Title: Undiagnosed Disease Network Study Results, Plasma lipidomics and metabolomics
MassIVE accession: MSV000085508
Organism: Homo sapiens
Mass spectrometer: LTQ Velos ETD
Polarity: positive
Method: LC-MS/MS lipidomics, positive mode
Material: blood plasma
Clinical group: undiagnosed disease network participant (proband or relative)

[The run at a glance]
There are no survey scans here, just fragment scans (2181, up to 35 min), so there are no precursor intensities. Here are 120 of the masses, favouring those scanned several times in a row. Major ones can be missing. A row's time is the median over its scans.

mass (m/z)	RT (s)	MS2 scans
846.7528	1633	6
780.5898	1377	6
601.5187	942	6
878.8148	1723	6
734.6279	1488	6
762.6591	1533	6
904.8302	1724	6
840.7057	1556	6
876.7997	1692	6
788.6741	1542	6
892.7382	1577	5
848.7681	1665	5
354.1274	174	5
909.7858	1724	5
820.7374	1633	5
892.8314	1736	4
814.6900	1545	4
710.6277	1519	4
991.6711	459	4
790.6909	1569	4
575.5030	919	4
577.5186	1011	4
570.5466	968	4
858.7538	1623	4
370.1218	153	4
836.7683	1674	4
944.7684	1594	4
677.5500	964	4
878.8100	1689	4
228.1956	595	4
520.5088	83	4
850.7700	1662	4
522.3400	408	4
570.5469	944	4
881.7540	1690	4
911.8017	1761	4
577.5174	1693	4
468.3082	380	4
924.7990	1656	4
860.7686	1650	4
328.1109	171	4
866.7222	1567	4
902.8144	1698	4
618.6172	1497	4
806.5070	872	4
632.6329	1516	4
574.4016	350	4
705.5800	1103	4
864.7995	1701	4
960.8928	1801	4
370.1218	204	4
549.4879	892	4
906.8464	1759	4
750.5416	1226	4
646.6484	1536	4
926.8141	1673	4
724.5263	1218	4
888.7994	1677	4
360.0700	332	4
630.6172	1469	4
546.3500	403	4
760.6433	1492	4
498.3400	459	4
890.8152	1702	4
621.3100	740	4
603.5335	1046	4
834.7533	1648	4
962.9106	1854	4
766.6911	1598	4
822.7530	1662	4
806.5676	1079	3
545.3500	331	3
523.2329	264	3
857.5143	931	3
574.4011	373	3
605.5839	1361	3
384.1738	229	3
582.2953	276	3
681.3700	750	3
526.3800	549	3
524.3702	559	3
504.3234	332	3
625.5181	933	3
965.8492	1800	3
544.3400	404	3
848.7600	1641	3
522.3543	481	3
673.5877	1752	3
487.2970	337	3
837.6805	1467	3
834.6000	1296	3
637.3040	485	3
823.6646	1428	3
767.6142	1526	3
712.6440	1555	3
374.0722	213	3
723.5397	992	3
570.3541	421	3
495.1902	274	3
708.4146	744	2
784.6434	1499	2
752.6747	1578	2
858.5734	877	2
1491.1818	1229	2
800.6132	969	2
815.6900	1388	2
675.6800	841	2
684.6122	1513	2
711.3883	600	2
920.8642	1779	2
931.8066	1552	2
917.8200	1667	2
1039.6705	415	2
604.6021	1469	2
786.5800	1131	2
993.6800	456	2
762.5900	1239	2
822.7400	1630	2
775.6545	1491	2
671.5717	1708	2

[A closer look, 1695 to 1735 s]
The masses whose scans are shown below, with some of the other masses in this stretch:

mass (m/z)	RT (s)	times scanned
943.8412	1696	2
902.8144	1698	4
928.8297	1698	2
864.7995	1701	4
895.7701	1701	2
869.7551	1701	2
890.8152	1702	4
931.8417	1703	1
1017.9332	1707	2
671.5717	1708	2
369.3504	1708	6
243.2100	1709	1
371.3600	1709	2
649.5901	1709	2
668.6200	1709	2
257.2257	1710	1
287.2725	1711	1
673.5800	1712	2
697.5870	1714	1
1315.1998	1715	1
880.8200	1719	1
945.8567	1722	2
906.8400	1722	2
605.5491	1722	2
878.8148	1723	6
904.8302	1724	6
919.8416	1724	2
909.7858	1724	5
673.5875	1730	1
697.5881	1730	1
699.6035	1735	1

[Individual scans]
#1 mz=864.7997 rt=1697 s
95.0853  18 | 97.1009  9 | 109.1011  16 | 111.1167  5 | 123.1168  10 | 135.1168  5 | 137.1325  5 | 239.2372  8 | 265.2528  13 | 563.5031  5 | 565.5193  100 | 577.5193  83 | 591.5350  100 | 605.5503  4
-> Level 3: TG 51:1 | C54H102O6 | [M+NH4]+.
Assigned peaks:
- 95.0853 C7H11+
- 97.1009 C7H13+
- 109.1011 C8H13+
- 111.1167 C8H15+
- 123.1168 C9H15+
- 135.1168 C10H15+
- 137.1325 C10H17+
- 239.2372 C16H31O+
- 265.2528 C18H33O+
- 563.5031 C36H67O4+
- 565.5193 C36H69O4+
- 577.5193 C37H69O4+
- 591.5350 C38H71O4+
- 605.5503 C39H73O4+

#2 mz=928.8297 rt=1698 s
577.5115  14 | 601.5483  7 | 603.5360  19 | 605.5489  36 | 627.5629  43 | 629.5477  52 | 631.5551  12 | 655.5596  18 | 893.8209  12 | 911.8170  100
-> Level 3: TG 56:4 | C59H106O6 | [M+NH4]+.
Assigned peaks:
- 603.5360 C39H71O4+
- 605.5489 C39H73O4+
- 629.5477 C41H73O4+
- 893.8209 C59H107NO4+•

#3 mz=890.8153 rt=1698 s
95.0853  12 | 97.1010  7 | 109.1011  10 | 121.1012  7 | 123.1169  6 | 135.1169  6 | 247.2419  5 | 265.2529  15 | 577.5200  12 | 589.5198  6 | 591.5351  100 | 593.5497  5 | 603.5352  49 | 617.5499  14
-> triacylglycerol; TG 53:2; C56H104O6; [M+NH4]+.
Assigned peaks:
- 95.0853 C7H11+
- 97.1010 C7H13+
- 109.1011 C8H13+
- 121.1012 C9H13+
- 123.1169 C9H15+
- 135.1169 C10H15+
- 247.2419 C18H31+
- 265.2529 C18H33O+
- 577.5200 C37H69O4+
- 589.5198 C38H69O4+
- 591.5351 C38H71O4+
- 593.5497 C38H73O4+
- 603.5352 C39H71O4+
- 617.5499 C40H73O4+

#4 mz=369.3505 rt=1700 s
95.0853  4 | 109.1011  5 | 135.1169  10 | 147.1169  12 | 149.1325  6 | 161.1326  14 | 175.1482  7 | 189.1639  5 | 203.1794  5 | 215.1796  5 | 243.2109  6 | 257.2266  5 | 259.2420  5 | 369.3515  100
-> Composition C27H45+; not identified further. Likely class: Steroids and steroid derivatives.
Assigned peaks:
- 95.0853 C7H11+
- 109.1011 C8H13+
- 135.1169 C10H15+
- 147.1169 C11H15+
- 149.1325 C11H17+
- 161.1326 C12H17+
- 175.1482 C13H19+
- 189.1639 C14H21+
- 203.1794 C15H23+
- 215.1796 C16H23+
- 243.2109 C18H27+
- 257.2266 C19H29+
- 259.2420 C19H31+
- 369.3515 C27H45+ precursor

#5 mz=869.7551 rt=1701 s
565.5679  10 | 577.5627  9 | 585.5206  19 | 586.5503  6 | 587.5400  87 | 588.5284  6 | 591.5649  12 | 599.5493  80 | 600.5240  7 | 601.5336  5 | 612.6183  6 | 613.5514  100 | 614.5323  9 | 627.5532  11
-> Elutes with scan 1, and together they fit one molecule, C54H102O6, as [M+NH4]+ there and [M+Na]+ here. That would make the ion C54H102NaO6+.
Assigned peaks:
- 585.5206 C37H70NaO3+
- 587.5400 C39H71O3+
- 613.5514 C39H74NaO3+
- 627.5532 C38H75O6+

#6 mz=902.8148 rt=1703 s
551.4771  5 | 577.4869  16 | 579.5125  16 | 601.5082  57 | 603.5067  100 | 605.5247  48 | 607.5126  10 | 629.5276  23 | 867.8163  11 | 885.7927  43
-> Ion formula probably C57H108NO6+. Some main peaks are unassigned, so the spectrum may be mixed.

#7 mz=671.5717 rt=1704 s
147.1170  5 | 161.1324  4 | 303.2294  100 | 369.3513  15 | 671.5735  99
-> Tentatively the lipid CE 18:2 (C45H76O2, [M+Na]+).
Assigned peaks:
- 147.1170 C11H15+
- 161.1324 C12H17+
- 303.2294 C18H32NaO2+
- 369.3513 C27H45+
- 671.5735 C45H76NaO2+ precursor

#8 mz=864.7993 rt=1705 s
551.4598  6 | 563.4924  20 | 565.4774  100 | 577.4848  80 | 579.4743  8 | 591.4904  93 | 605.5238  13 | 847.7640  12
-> Composition C54H106NO6+; not identified further. Some main peaks are unassigned, so the spectrum may be mixed.

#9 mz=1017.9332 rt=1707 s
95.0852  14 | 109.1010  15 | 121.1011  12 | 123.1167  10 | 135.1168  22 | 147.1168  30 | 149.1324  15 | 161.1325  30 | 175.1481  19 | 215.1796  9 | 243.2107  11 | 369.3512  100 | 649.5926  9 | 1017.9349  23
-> By mass alone: 161.1325 C12H17+, 149.1324 C11H17+, 147.1168 C11H15+, 135.1168 C10H15+, 123.1167 C9H15+, 121.1011 C9H13+, 109.1010 C8H13+, 95.0852 C7H11+. Formula: undetermined. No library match.

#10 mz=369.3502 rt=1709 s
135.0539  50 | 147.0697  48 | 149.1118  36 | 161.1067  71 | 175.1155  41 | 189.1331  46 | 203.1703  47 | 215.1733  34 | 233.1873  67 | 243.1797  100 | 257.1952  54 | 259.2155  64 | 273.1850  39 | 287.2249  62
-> Composition C27H45+; not identified further. This scan alone may not settle the call. Some main peaks are unassigned, so the spectrum may be mixed.

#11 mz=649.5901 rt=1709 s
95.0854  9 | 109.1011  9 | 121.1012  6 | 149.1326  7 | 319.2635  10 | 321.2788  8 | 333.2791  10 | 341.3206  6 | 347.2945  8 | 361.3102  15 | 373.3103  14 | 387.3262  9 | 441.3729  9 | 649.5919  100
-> Elutes with scan 7, and together they fit one molecule, C45H76O2, as [M+Na]+ there and [M+H]+ here. The ion is then C45H77O2+.
Assigned peaks:
- 95.0854 C7H11+
- 109.1011 C8H13+
- 121.1012 C9H13+
- 149.1326 C11H17+
- 319.2635 C21H35O2+
- 321.2788 C21H37O2+
- 333.2791 C22H37O2+
- 341.3206 C25H41+
- 347.2945 C23H39O2+
- 361.3102 C24H41O2+
- 373.3103 C25H41O2+
- 387.3262 C26H43O2+
- 441.3729 C30H49O2+
- 649.5919 C45H77O2+ precursor

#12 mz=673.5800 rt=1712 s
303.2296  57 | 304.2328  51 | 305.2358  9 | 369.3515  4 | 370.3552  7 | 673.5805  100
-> Composition C45H76NaO2+; not identified further. The selected precursor is its M+2 isotope peak.

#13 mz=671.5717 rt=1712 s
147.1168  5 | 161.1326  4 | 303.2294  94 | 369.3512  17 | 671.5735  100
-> C45H76O2, seen as [M+Na]+: CE 18:2.
Assigned peaks:
- 161.1326 C12H17+
- 303.2294 C18H32NaO2+
- 369.3512 C27H45+
- 671.5735 C45H76NaO2+ precursor

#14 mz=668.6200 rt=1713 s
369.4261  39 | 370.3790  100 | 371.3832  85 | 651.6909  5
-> Ion formula probably C41H82NO5+. This scan alone may not settle the call. Some main peaks are unassigned, so the spectrum may be mixed.

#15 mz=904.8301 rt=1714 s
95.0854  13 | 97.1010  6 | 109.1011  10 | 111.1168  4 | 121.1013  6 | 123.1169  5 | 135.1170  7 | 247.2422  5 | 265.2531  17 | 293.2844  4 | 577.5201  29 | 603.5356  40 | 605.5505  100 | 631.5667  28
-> Lipid: TG 54:2 (C57H106O6, [M+NH4]+). Only the total of carbons and double bonds is known.
Assigned peaks:
- 95.0854 C7H11+
- 97.1010 C7H13+
- 109.1011 C8H13+
- 111.1168 C8H15+
- 121.1013 C9H13+
- 123.1169 C9H15+
- 135.1170 C10H15+
- 247.2422 C18H31+
- 265.2531 C18H33O+
- 293.2844 C20H37O+
- 577.5201 C37H69O4+
- 603.5356 C39H71O4+
- 605.5505 C39H73O4+
- 631.5667 C41H75O4+

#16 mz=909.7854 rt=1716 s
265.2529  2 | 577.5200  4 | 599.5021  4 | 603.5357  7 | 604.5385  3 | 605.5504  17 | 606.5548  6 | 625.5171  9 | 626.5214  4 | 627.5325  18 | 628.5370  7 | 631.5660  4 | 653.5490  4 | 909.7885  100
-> Comes out with scan 15, and the two masses fit one molecule, C57H106O6, as [M+NH4]+ there and [M+Na]+ here. So this ion is probably C57H106NaO6+.
Assigned peaks:
- 265.2529 C18H33O+
- 577.5200 C37H69O4+
- 603.5357 C39H71O4+
- 625.5171 C39H70NaO4+
- 653.5490 C41H74NaO4+
- 909.7885 C57H106NaO6+ precursor

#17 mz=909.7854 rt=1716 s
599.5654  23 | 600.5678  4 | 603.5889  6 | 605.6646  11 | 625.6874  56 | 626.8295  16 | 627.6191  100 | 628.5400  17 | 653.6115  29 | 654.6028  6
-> Appears at about the same time as scan 15, and together they fit one molecule, C57H106O6, as [M+NH4]+ there and [M+Na]+ here. That would make the ion C57H106NaO6+.

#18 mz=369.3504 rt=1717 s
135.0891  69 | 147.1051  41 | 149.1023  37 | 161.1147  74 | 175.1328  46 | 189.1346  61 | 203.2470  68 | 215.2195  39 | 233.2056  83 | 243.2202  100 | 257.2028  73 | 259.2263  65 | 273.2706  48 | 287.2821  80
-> Composition C27H45+; not identified further. This scan alone may not settle the call. Some main peaks are unassigned, so the spectrum may be mixed.

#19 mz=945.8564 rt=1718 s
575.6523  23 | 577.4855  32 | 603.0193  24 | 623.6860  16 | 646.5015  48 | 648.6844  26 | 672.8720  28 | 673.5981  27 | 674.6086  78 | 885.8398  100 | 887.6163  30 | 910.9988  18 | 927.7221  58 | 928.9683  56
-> Ion formula probably C59H113N2O6+. This ion alone may not settle the call.

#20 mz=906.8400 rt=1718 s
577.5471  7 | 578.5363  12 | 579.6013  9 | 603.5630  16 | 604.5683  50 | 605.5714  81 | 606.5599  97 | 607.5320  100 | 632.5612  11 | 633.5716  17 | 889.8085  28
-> Ion formula probably C57H110NO6+. Likely class: Glycerolipids. The selected precursor is its M+2 isotope peak.

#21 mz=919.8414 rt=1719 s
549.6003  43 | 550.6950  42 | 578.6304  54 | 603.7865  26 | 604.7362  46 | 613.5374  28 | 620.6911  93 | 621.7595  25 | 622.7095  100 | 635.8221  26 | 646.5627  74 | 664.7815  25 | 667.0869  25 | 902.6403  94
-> Ion formula probably C57H111N2O6+. This ion alone may not settle the call.

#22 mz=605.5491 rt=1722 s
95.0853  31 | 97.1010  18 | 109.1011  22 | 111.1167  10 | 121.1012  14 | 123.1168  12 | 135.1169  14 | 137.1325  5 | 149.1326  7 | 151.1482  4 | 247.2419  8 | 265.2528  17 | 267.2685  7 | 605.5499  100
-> Composition C39H73O4+; not identified further. Likely class: Glycerolipids.
Assigned peaks:
- 95.0853 C7H11+
- 97.1010 C7H13+
- 109.1011 C8H13+
- 111.1167 C8H15+
- 121.1012 C9H13+
- 123.1168 C9H15+
- 135.1169 C10H15+
- 137.1325 C10H17+
- 149.1326 C11H17+
- 151.1482 C11H19+
- 247.2419 C18H31+
- 265.2528 C18H33O+
- 267.2685 C18H35O+
- 605.5499 C39H73O4+ precursor

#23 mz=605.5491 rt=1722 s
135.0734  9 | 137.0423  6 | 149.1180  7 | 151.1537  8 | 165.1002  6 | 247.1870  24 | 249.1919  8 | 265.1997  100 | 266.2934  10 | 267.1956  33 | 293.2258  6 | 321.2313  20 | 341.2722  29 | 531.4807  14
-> Composition C39H73O4+; not identified further. This scan alone may not settle the call.

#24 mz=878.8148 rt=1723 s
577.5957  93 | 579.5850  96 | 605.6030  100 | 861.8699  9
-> Ion formula probably C55H108NO6+. This scan alone may not settle the call.

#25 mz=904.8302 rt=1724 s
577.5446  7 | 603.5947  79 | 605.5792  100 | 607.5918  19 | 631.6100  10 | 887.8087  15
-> Ion formula probably C57H110NO6+. This scan alone may not settle the call.
Assigned peaks:
- 887.8087 C57H107O6+ loss of NH3

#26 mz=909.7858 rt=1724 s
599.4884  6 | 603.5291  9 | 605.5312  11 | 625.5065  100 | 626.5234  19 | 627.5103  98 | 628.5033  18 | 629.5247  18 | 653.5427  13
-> Appears at about the same time as scan 15, and together they fit one molecule, C57H106O6, as [M+NH4]+ there and [M+Na]+ here. The ion is then C57H106NaO6+.

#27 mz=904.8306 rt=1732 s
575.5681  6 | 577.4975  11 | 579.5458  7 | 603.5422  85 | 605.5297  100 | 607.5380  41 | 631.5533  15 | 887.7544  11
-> Ion formula probably C57H110NO6+. This scan alone may not settle the call. Some main peaks are unassigned, so the spectrum may be mixed.

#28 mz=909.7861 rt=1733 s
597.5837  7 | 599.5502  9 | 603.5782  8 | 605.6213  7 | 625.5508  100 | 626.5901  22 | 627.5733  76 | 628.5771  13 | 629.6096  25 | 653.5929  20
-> This mass peaks at the same time as that of scan 15, and together they fit one molecule, C57H106O6, as [M+NH4]+ there and [M+Na]+ here. So this ion is probably C57H106NaO6+.
Assigned peaks:
- 597.5837 C38H77O4+
- 605.6213 C41H81O2+
- 625.5508 C40H74NaO3+
- 627.5733 C42H75O3+
- 629.6096 C39H81O5+

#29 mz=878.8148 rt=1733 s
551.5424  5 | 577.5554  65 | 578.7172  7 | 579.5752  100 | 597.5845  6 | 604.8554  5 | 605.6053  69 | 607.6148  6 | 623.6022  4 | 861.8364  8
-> Ion formula probably C55H108NO6+.

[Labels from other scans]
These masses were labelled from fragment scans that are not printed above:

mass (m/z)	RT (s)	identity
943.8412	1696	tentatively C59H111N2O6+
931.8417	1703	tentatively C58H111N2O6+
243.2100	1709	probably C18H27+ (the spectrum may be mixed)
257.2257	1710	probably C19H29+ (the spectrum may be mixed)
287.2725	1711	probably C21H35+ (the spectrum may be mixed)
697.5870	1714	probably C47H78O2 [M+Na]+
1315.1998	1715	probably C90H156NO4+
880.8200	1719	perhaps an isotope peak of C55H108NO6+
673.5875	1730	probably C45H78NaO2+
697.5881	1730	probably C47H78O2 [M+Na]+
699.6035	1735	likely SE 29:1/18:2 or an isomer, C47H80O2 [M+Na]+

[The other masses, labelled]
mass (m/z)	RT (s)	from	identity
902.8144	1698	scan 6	tentatively C57H108NO6+ (the spectrum may be mixed)
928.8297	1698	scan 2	TG 56:4, C59H106O6 [M+NH4]+
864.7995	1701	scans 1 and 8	TG 51:1, C54H102O6 [M+NH4]+
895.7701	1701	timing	probably [M+Na]+ of the molecule that gives 890.8152 (TG 53:2)
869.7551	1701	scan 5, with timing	probably [M+Na]+ of the molecule that gives 864.7995 (TG 51:1)
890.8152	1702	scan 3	TG 53:2, C56H104O6 [M+NH4]+
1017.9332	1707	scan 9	unknown
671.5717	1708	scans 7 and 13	putatively CE 18:2, C45H76O2 [M+Na]+
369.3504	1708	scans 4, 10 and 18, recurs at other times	C27H45+ (perhaps background, or a peak's tail)
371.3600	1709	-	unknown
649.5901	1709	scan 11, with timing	probably [M+H]+ of the molecule that gives 671.5717 (putatively CE 18:2)
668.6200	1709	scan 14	tentatively C41H82NO5+ (the spectrum may be mixed)
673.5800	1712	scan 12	perhaps an isotope peak of C45H76NaO2+
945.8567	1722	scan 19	tentatively C59H113N2O6+
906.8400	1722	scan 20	perhaps an isotope peak of C57H110NO6+
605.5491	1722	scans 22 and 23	C39H73O4+
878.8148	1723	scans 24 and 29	tentatively C55H108NO6+
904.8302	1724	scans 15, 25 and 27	TG 54:2, C57H106O6 [M+NH4]+
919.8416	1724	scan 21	tentatively C57H111N2O6+
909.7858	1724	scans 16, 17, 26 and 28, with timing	probably [M+Na]+ of the molecule that gives 904.8302 (TG 54:2)

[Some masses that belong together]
- At 1701 s, 2 masses probably come from one molecule, TG 51:1 (C54H102O6): 864.7995 [M+NH4]+ and 869.7551 [M+Na]+.
- At 1702 s, 2 masses probably come from one molecule, TG 53:2 (C56H104O6): 890.8152 [M+NH4]+ and 895.7701 [M+Na]+.
- At 1708 s, 2 masses probably come from one molecule, putatively CE 18:2 (C45H76O2): 671.5717 [M+Na]+ and 649.5901 [M+H]+.
- At 1724 s, 2 masses probably come from one molecule, TG 54:2 (C57H106O6): 904.8302 [M+NH4]+ and 909.7858 [M+Na]+.